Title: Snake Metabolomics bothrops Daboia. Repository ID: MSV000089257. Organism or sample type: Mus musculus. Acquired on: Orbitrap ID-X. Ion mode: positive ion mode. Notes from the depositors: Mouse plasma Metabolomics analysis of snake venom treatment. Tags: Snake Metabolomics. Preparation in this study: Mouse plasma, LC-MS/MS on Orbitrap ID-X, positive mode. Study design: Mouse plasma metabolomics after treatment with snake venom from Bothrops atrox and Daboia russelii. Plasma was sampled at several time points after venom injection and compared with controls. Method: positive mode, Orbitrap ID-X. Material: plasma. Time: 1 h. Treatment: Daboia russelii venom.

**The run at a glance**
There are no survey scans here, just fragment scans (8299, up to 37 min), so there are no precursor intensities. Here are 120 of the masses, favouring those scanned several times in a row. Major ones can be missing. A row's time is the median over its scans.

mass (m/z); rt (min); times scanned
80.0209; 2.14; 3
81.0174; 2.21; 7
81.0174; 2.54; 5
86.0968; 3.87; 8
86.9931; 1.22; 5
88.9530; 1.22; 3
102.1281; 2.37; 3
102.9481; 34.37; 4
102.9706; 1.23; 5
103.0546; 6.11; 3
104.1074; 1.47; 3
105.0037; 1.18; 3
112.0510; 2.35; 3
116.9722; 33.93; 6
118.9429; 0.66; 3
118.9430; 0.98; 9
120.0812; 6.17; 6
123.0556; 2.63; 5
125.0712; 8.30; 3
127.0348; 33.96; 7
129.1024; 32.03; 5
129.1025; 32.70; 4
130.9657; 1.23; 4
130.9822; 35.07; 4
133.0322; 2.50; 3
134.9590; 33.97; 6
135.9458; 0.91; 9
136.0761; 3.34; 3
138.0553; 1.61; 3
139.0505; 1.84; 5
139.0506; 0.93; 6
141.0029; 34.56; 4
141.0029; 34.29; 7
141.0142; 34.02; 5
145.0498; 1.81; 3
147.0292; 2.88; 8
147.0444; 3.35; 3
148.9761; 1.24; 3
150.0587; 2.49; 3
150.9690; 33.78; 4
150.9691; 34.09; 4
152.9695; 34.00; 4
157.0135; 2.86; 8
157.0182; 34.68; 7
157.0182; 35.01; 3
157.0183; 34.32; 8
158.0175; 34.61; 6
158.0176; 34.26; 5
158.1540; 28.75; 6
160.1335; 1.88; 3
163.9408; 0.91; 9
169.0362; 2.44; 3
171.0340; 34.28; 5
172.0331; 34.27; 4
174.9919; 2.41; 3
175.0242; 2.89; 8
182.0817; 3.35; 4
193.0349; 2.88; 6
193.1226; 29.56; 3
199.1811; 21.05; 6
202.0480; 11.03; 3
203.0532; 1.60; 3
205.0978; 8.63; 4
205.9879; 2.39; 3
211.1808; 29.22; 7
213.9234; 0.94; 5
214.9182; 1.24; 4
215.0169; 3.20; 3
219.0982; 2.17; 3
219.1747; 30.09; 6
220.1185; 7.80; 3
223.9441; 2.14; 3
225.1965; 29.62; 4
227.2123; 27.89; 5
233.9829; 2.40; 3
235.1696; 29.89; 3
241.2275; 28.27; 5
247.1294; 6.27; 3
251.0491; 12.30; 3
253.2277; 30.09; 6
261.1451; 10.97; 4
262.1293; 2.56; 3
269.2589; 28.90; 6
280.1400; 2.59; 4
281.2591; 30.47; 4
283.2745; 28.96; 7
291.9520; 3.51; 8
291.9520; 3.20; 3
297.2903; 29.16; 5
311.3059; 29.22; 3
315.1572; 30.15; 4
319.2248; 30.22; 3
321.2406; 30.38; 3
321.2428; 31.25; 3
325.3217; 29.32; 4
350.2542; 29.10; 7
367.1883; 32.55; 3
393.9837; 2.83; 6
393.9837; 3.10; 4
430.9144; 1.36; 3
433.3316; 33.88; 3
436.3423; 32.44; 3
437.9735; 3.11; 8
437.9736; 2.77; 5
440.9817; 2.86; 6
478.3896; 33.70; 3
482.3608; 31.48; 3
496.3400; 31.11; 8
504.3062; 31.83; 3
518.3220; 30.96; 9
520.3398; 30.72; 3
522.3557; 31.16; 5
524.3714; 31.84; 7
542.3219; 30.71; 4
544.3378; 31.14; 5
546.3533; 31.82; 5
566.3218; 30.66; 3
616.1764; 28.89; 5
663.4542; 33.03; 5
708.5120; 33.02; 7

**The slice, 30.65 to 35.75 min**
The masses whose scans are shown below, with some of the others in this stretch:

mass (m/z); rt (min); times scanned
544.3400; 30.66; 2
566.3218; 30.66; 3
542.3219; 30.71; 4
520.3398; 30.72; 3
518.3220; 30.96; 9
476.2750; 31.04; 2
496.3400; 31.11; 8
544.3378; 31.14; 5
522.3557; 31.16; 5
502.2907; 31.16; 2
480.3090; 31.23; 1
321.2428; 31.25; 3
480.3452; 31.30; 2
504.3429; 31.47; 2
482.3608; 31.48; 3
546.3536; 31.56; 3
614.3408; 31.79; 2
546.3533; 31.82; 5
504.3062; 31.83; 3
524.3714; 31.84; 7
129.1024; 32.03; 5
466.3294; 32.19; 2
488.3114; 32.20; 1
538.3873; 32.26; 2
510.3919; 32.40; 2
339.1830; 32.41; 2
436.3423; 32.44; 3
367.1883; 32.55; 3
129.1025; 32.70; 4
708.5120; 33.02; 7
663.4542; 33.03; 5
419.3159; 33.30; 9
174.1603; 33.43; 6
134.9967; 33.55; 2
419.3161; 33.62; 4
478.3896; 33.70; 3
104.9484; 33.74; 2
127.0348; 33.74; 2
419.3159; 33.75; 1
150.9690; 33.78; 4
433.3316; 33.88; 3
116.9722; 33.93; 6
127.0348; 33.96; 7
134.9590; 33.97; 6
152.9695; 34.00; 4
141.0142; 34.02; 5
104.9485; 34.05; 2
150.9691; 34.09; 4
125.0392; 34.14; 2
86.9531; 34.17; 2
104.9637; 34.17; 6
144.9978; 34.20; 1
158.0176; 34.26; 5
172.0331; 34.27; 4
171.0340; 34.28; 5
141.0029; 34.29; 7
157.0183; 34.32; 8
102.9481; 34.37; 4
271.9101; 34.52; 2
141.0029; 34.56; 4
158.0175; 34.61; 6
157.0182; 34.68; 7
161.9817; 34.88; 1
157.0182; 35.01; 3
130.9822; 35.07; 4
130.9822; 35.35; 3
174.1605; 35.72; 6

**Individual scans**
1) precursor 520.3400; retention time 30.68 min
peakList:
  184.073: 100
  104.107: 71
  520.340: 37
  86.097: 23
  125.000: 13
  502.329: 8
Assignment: [M+H]+ of LPC 18:2, C26H50NO7P (rule-based lipid annotation).
Peaks: 520.340 C26H51NO7P+ precursor | 502.329 C26H49NO6P+ (loss of H2O) | 184.073 C5H15NO4P+ | 125.000 C2H6O4P+ | 104.107 C5H14NO+ | 86.097 C5H12N+

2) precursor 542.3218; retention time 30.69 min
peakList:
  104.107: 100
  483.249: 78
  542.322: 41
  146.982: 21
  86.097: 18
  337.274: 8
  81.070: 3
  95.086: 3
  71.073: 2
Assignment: Elutes with scan 1, and together they fit one molecule, C26H50NO7P, as [M+H]+ there and [M+Na]+ here. The ion is then C26H50NNaO7P+.
Peaks: 542.322 C26H50NNaO7P+ precursor | 483.249 C23H41NaO7P+ (loss of C3H9N) | 337.274 C21H37O3+ | 146.982 C2H5NaO4P+ | 104.107 C5H14NO+ | 86.097 C5H12N+

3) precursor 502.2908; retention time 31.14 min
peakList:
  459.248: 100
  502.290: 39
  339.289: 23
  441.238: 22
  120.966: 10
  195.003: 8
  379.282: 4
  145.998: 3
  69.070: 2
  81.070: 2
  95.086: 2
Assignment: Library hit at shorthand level: LPE 18:1 | C23H46NO7P | [M+Na]+.
Peaks: 502.290 C23H46NNaO7P+ precursor | 459.248 C21H41NaO7P+ (loss of C2H5N) | 441.238 C21H39NaO6P+ (loss of C2H7NO) | 379.282 C21H40NaO4+ (loss of C2H6NO3P) | 195.003 C3H9NaO6P+ | 145.998 C2H6NNaO3P+

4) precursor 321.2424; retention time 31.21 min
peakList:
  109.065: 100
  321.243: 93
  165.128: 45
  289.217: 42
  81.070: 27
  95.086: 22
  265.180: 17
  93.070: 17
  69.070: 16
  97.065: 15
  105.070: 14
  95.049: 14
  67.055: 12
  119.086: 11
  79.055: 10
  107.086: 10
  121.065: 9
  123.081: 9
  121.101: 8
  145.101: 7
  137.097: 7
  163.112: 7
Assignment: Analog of FA 18:3 methyl ester; mass difference +27.9949, +CO. That gives C20H32O3 ([M+H]+). Treat the relationship as a lead only.
Peaks: 321.243 C20H33O3+ precursor | 289.217 C19H29O2+ (loss of CH4O) | 165.128 C11H17O+ (loss of C9H16O2) | 163.112 C11H15O+ (loss of C9H18O2) | 145.101 C11H13+ (loss of C9H20O3) | 137.097 C9H13O+ (loss of C11H20O2) | 123.081 C8H11O+ (loss of C12H22O2) | 121.101 C9H13+ | 121.065 C8H9O+ | 119.086 C9H11+ | 109.065 C7H9O+ | 107.086 C8H11+ | 105.070 C8H9+ | 97.065 C6H9O+ | 95.086 C7H11+ | 95.049 C6H7O+ | 93.070 C7H9+ | 81.070 C6H9+ | 79.055 C6H7+ | 69.070 C5H9+ | 67.055 C5H7+

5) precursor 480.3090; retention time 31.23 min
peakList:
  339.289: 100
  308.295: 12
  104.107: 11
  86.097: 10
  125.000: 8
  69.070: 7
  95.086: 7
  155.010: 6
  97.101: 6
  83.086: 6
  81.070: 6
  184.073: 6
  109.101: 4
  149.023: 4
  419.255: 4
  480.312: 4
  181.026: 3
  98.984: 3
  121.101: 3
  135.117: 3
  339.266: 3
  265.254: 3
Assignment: Comes out with scan 3, and together they fit one molecule, C23H46NO7P, as [M+Na]+ there and [M+H]+ here. The ion is then C23H47NO7P+.
Peaks: 480.312 C23H47NO7P+ precursor | 339.289 C21H39O3+ (loss of C2H8NO4P) | 308.295 C20H38NO+ (loss of C3H9O6P) | 184.073 C5H15NO4P+ | 155.010 C3H8O5P+ | 125.000 C2H6O4P+ | 109.101 C8H13+ | 104.107 C5H14NO+ | 97.101 C7H13+ | 95.086 C7H11+ | 86.097 C5H12N+ | 83.086 C6H11+ | 81.070 C6H9+ | 69.070 C5H9+

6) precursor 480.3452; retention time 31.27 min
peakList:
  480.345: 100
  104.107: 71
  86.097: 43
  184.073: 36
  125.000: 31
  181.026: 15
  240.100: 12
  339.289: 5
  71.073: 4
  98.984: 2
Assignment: Likely formula C24H50NO6P ([M+H]+, ion C24H51NO6P+). (p = 0.97). Likely class: Glycerophospholipids.
Peaks: 480.345 C24H51NO6P+ precursor | 339.289 C21H39O3+ | 240.100 C8H19NO5P+ | 184.073 C5H15NO4P+ | 181.026 C5H10O5P+ | 125.000 C2H6O4P+ | 104.107 C5H14NO+ | 86.097 C5H12N+

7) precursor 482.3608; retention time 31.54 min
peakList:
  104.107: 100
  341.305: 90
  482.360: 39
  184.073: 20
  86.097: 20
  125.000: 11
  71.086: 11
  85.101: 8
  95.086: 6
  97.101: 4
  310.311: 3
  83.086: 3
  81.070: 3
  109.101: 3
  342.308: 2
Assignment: Level 3: C24H52NO6P | [M+H]+ | LPC O-16:0 or isomer. The spectrum gives chain length, not branching or attachment site.
Peaks: 482.360 C24H53NO6P+ precursor | 184.073 C5H15NO4P+ | 125.000 C2H6O4P+ | 104.107 C5H14NO+ | 86.097 C5H12N+ | 85.101 C6H13+ | 71.086 C5H11+

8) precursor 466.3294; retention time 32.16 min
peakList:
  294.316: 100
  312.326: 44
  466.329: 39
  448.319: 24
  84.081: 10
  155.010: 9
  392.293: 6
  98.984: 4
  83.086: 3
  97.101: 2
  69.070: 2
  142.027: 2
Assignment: Likely formula C23H48NO6P ([M+H]+, ion C23H49NO6P+). (p = 0.96).
Peaks: 466.329 C23H49NO6P+ precursor | 448.319 C23H47NO5P+ (loss of H2O) | 392.293 C20H43NO4P+ (loss of C3H6O2) | 312.326 C20H42NO+ (loss of C3H7O5P) | 294.316 C20H40N+ (loss of C3H9O6P) | 155.010 C3H8O5P+ | 84.081 C5H10N+

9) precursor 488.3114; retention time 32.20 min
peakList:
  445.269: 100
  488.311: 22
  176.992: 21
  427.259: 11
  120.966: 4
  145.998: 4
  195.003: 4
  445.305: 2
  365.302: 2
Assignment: Elutes with scan 8, and together they fit one molecule, C23H48NO6P, as [M+H]+ there and [M+Na]+ here. Probably LPE O-18:1, C23H48NO6P, as [M+Na]+. (p = 0.72).
Peaks: 488.311 C23H48NNaO6P+ precursor | 445.269 C21H43NaO6P+ (loss of C2H5N) | 427.259 C21H41NaO5P+ (loss of C2H7NO) | 176.992 C3H7NaO5P+

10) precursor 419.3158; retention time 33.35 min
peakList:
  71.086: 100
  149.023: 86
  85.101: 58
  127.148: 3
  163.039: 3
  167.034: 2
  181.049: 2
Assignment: Precursor ion composition C26H43O4+; no structure assigned.
Peaks: 149.023 C8H5O3+ | 85.101 C6H13+ | 71.086 C5H11+

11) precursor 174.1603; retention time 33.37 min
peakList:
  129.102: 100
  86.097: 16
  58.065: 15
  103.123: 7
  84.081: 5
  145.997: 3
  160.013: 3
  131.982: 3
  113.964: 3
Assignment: Ion formula C8H20N3O+; adduct and structure open. (p = 0.98).
Peaks: 129.102 C6H13N2O+ (loss of C2H7N) | 103.123 C5H15N2+ (loss of C3H5NO) | 86.097 C5H12N+ (loss of C3H8N2O) | 84.081 C5H10N+ (loss of C3H10N2O) | 58.065 C3H8N+ (loss of C5H12N2O)

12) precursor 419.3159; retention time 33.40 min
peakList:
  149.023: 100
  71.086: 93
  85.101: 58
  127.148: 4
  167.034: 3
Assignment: Level 4: C26H42O4 | [M+H]+.
Peaks: 149.023 C8H5O3+ | 127.148 C9H19+ | 85.101 C6H13+ | 71.086 C5H11+

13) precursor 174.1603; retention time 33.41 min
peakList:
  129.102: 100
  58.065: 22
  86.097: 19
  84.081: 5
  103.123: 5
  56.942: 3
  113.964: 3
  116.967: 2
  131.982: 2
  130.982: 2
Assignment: Ion formula C8H20N3O+; adduct and structure open. (p = 0.98).
Peaks: 129.102 C6H13N2O+ (loss of C2H7N) | 103.123 C5H15N2+ (loss of C3H5NO) | 86.097 C5H12N+ (loss of C3H8N2O) | 84.081 C5H10N+ (loss of C3H10N2O) | 58.065 C3H8N+ (loss of C5H12N2O)

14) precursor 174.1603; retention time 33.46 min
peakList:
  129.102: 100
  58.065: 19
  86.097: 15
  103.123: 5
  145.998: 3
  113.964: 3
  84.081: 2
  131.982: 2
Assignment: Ion formula C8H20N3O+; adduct and structure open. (p = 0.98).
Peaks: 129.102 C6H13N2O+ (loss of C2H7N) | 103.123 C5H15N2+ (loss of C3H5NO) | 86.097 C5H12N+ (loss of C3H8N2O) | 58.065 C3H8N+ (loss of C5H12N2O)

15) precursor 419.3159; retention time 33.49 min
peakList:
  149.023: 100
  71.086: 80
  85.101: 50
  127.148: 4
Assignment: Formula only (level 4): C26H42O4, [M+H]+.
Peaks: 149.023 C8H5O3+ | 85.101 C6H13+ | 71.086 C5H11+

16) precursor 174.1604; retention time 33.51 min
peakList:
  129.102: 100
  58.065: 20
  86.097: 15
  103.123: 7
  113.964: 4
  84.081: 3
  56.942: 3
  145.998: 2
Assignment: Ion formula C8H20N3O+; adduct and structure open. (p = 0.98).
Peaks: 129.102 C6H13N2O+ (loss of C2H7N) | 103.123 C5H15N2+ (loss of C3H5NO) | 86.097 C5H12N+ (loss of C3H8N2O) | 58.065 C3H8N+ (loss of C5H12N2O)

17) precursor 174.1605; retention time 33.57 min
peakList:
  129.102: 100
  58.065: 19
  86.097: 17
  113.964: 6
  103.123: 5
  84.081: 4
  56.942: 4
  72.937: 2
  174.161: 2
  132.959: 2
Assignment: Ion formula C8H20N3O+; adduct and structure open. (p = 0.98).
Peaks: 174.161 C8H20N3O+ precursor | 129.102 C6H13N2O+ (loss of C2H7N) | 103.123 C5H15N2+ (loss of C3H5NO) | 86.097 C5H12N+ (loss of C3H8N2O) | 84.081 C5H10N+ (loss of C3H10N2O) | 58.065 C3H8N+ (loss of C5H12N2O)

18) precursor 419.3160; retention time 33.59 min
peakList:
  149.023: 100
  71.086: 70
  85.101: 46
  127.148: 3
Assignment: The ion is best explained as C26H43O4+.
Peaks: 149.023 C8H5O3+ | 85.101 C6H13+ | 71.086 C5H11+

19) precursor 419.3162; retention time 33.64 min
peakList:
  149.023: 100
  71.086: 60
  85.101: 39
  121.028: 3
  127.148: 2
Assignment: C26H43O4+ fits the precursor's mass; [M+H]+ of C26H42O4. Structure not assigned.
Peaks: 149.023 C8H5O3+ | 85.101 C6H13+ | 71.086 C5H11+

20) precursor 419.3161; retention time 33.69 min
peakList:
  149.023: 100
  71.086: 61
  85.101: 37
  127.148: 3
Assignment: C26H43O4+ fits the precursor's mass; [M+H]+ of C26H42O4. Structure not assigned.
Peaks: 149.023 C8H5O3+ | 85.101 C6H13+ | 71.086 C5H11+

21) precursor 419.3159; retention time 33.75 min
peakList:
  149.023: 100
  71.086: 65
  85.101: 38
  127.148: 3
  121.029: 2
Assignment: Ion C26H43O4+; neutral C26H42O4, RDBE 6; structure open.
Peaks: 149.023 C8H5O3+ | 85.101 C6H13+ | 71.086 C5H11+

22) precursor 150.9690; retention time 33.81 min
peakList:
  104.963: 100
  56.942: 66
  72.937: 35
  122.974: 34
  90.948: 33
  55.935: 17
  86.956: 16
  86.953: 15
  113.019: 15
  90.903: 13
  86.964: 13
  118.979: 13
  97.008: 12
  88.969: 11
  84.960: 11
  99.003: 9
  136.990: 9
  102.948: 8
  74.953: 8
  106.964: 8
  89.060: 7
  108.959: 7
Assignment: Likely inorganic or metal-containing ion. (p = 0.80)

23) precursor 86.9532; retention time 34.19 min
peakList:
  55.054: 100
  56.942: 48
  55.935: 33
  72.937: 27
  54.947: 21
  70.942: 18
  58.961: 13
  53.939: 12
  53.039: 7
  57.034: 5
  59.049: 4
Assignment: Likely inorganic or metal-containing ion. (p = 0.80)

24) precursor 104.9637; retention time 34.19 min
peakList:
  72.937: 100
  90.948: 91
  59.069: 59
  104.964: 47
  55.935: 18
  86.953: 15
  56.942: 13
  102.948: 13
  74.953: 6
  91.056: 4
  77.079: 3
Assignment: Likely inorganic or metal-containing ion. (p = 0.80)

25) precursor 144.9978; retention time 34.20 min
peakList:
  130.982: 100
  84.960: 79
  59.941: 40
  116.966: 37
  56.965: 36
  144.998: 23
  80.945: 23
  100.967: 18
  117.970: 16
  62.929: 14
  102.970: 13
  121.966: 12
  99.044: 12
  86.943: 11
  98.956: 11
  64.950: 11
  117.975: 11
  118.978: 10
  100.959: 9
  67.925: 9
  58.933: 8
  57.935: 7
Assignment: Likely inorganic or metal-containing ion. (p = 0.80)

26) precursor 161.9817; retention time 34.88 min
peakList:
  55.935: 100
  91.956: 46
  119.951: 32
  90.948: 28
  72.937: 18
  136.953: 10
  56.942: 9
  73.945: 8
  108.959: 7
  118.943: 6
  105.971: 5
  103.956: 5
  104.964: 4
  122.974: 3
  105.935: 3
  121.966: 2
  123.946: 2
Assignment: Likely inorganic or metal-containing ion. (p = 0.80)

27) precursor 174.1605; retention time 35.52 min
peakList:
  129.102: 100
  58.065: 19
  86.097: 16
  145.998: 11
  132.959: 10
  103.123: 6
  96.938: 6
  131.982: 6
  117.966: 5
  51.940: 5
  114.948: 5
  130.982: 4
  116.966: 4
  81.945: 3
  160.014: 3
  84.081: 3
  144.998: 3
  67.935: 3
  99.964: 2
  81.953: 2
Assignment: Ion formula C8H20N3O+; adduct and structure open. (p = 0.98).
Peaks: 129.102 C6H13N2O+ (loss of C2H7N) | 103.123 C5H15N2+ (loss of C3H5NO) | 86.097 C5H12N+ (loss of C3H8N2O) | 58.065 C3H8N+ (loss of C5H12N2O)

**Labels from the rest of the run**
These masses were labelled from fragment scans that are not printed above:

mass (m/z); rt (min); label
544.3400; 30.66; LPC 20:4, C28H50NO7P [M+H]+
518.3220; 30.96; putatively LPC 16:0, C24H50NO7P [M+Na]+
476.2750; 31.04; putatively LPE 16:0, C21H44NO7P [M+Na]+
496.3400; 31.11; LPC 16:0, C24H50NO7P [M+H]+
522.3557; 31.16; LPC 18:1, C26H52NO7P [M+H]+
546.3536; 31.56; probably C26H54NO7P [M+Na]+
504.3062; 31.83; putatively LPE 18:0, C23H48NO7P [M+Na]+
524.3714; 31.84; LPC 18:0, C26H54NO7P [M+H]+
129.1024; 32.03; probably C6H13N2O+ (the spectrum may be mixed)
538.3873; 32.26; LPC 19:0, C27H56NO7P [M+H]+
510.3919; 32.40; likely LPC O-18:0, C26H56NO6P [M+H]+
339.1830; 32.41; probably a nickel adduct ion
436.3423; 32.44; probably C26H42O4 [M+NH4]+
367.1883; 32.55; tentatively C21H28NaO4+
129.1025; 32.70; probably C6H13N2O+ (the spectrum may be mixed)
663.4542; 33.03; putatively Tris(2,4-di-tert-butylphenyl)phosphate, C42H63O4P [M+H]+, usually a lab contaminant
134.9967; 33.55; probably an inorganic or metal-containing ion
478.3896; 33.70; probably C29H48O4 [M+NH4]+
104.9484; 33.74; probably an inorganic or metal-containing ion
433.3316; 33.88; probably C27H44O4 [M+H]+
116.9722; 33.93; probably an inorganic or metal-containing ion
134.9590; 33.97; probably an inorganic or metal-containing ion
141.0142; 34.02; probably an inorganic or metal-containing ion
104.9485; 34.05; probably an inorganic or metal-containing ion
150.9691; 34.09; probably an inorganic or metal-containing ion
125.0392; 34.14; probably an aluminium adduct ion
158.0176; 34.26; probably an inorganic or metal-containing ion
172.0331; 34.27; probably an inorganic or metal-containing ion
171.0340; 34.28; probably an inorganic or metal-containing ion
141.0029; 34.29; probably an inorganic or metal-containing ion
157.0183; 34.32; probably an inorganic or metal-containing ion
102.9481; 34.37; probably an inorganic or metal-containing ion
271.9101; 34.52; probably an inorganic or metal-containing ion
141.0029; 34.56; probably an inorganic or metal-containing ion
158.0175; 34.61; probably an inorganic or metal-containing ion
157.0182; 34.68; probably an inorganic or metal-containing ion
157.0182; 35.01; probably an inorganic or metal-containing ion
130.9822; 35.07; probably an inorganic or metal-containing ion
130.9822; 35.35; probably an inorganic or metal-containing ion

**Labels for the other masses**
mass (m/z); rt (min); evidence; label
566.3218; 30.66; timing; probably [M+Na]+ of the molecule that gives 544.3400 (LPC 20:4)
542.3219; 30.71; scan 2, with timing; probably [M+Na]+ of the molecule that gives 520.3398 (LPC 18:2)
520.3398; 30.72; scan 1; LPC 18:2, C26H50NO7P [M+H]+
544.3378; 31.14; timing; probably [M+Na]+ of the molecule that gives 522.3557 (LPC 18:1)
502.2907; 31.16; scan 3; putatively LPE 18:1, C23H46NO7P [M+Na]+
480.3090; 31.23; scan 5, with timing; probably [M+H]+ of the molecule that gives 502.2907 (putatively LPE 18:1)
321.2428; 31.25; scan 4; probably C20H32O3 [M+H]+
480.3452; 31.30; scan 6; probably C24H50NO6P [M+H]+
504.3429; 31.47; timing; probably [M+Na]+ of the molecule that gives 482.3608 (tentatively LPC O-16:0 or an isomer)
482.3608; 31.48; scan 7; tentatively LPC O-16:0 or an isomer, C24H52NO6P [M+H]+
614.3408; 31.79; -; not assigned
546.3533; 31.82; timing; probably [M+Na]+ of the molecule that gives 524.3714 (LPC 18:0)
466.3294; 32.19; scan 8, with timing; probably [M+H]+ of the molecule that gives 488.3114 (likely LPE O-18:1)
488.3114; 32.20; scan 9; likely LPE O-18:1, C23H48NO6P [M+Na]+
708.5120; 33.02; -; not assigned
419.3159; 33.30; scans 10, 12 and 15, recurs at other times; probably C26H42O4 [M+H]+ (perhaps background, or a peak's tail)
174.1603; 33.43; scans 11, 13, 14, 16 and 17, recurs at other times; C8H20N3O+ (perhaps background, or a peak's tail)
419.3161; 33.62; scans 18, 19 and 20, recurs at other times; probably C26H42O4 [M+H]+ (perhaps background, or a peak's tail)
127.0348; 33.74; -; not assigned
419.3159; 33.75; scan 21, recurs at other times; C26H43O4+ (perhaps background, or a peak's tail)
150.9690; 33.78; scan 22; probably an inorganic or metal-containing ion
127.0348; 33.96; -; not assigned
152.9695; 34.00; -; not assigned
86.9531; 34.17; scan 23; probably an inorganic or metal-containing ion
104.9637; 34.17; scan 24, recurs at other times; probably an inorganic or metal-containing ion (perhaps background, or a peak's tail)
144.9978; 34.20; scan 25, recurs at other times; probably an inorganic or metal-containing ion (perhaps background, or a peak's tail)
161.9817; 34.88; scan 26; probably an inorganic or metal-containing ion
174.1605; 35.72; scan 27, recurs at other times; C8H20N3O+ (perhaps background, or a peak's tail)

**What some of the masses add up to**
- At 30.66 min, 2 masses probably come from one molecule, LPC 20:4 (C28H50NO7P): 544.3400 [M+H]+ and 566.3218 [M+Na]+.
- At 30.72 min, 2 masses probably come from one molecule, LPC 18:2 (C26H50NO7P): 520.3398 [M+H]+ and 542.3219 [M+Na]+.
- At 31.16 min, 2 masses probably come from one molecule, LPC 18:1 (C26H52NO7P): 522.3557 [M+H]+ and 544.3378 [M+Na]+.
- At 31.16 min, 2 masses probably come from one molecule, putatively LPE 18:1 (C23H46NO7P): 502.2907 [M+Na]+ and 480.3090 [M+H]+.
- At 31.48 min, 2 masses probably come from one molecule, tentatively LPC O-16:0 or an isomer (C24H52NO6P): 482.3608 [M+H]+ and 504.3429 [M+Na]+.
- At 31.84 min, 2 masses probably come from one molecule, LPC 18:0 (C26H54NO7P): 524.3714 [M+H]+ and 546.3533 [M+Na]+.
- At 32.20 min, 2 masses probably come from one molecule, likely LPE O-18:1 (C23H48NO6P): 488.3114 [M+Na]+ and 466.3294 [M+H]+.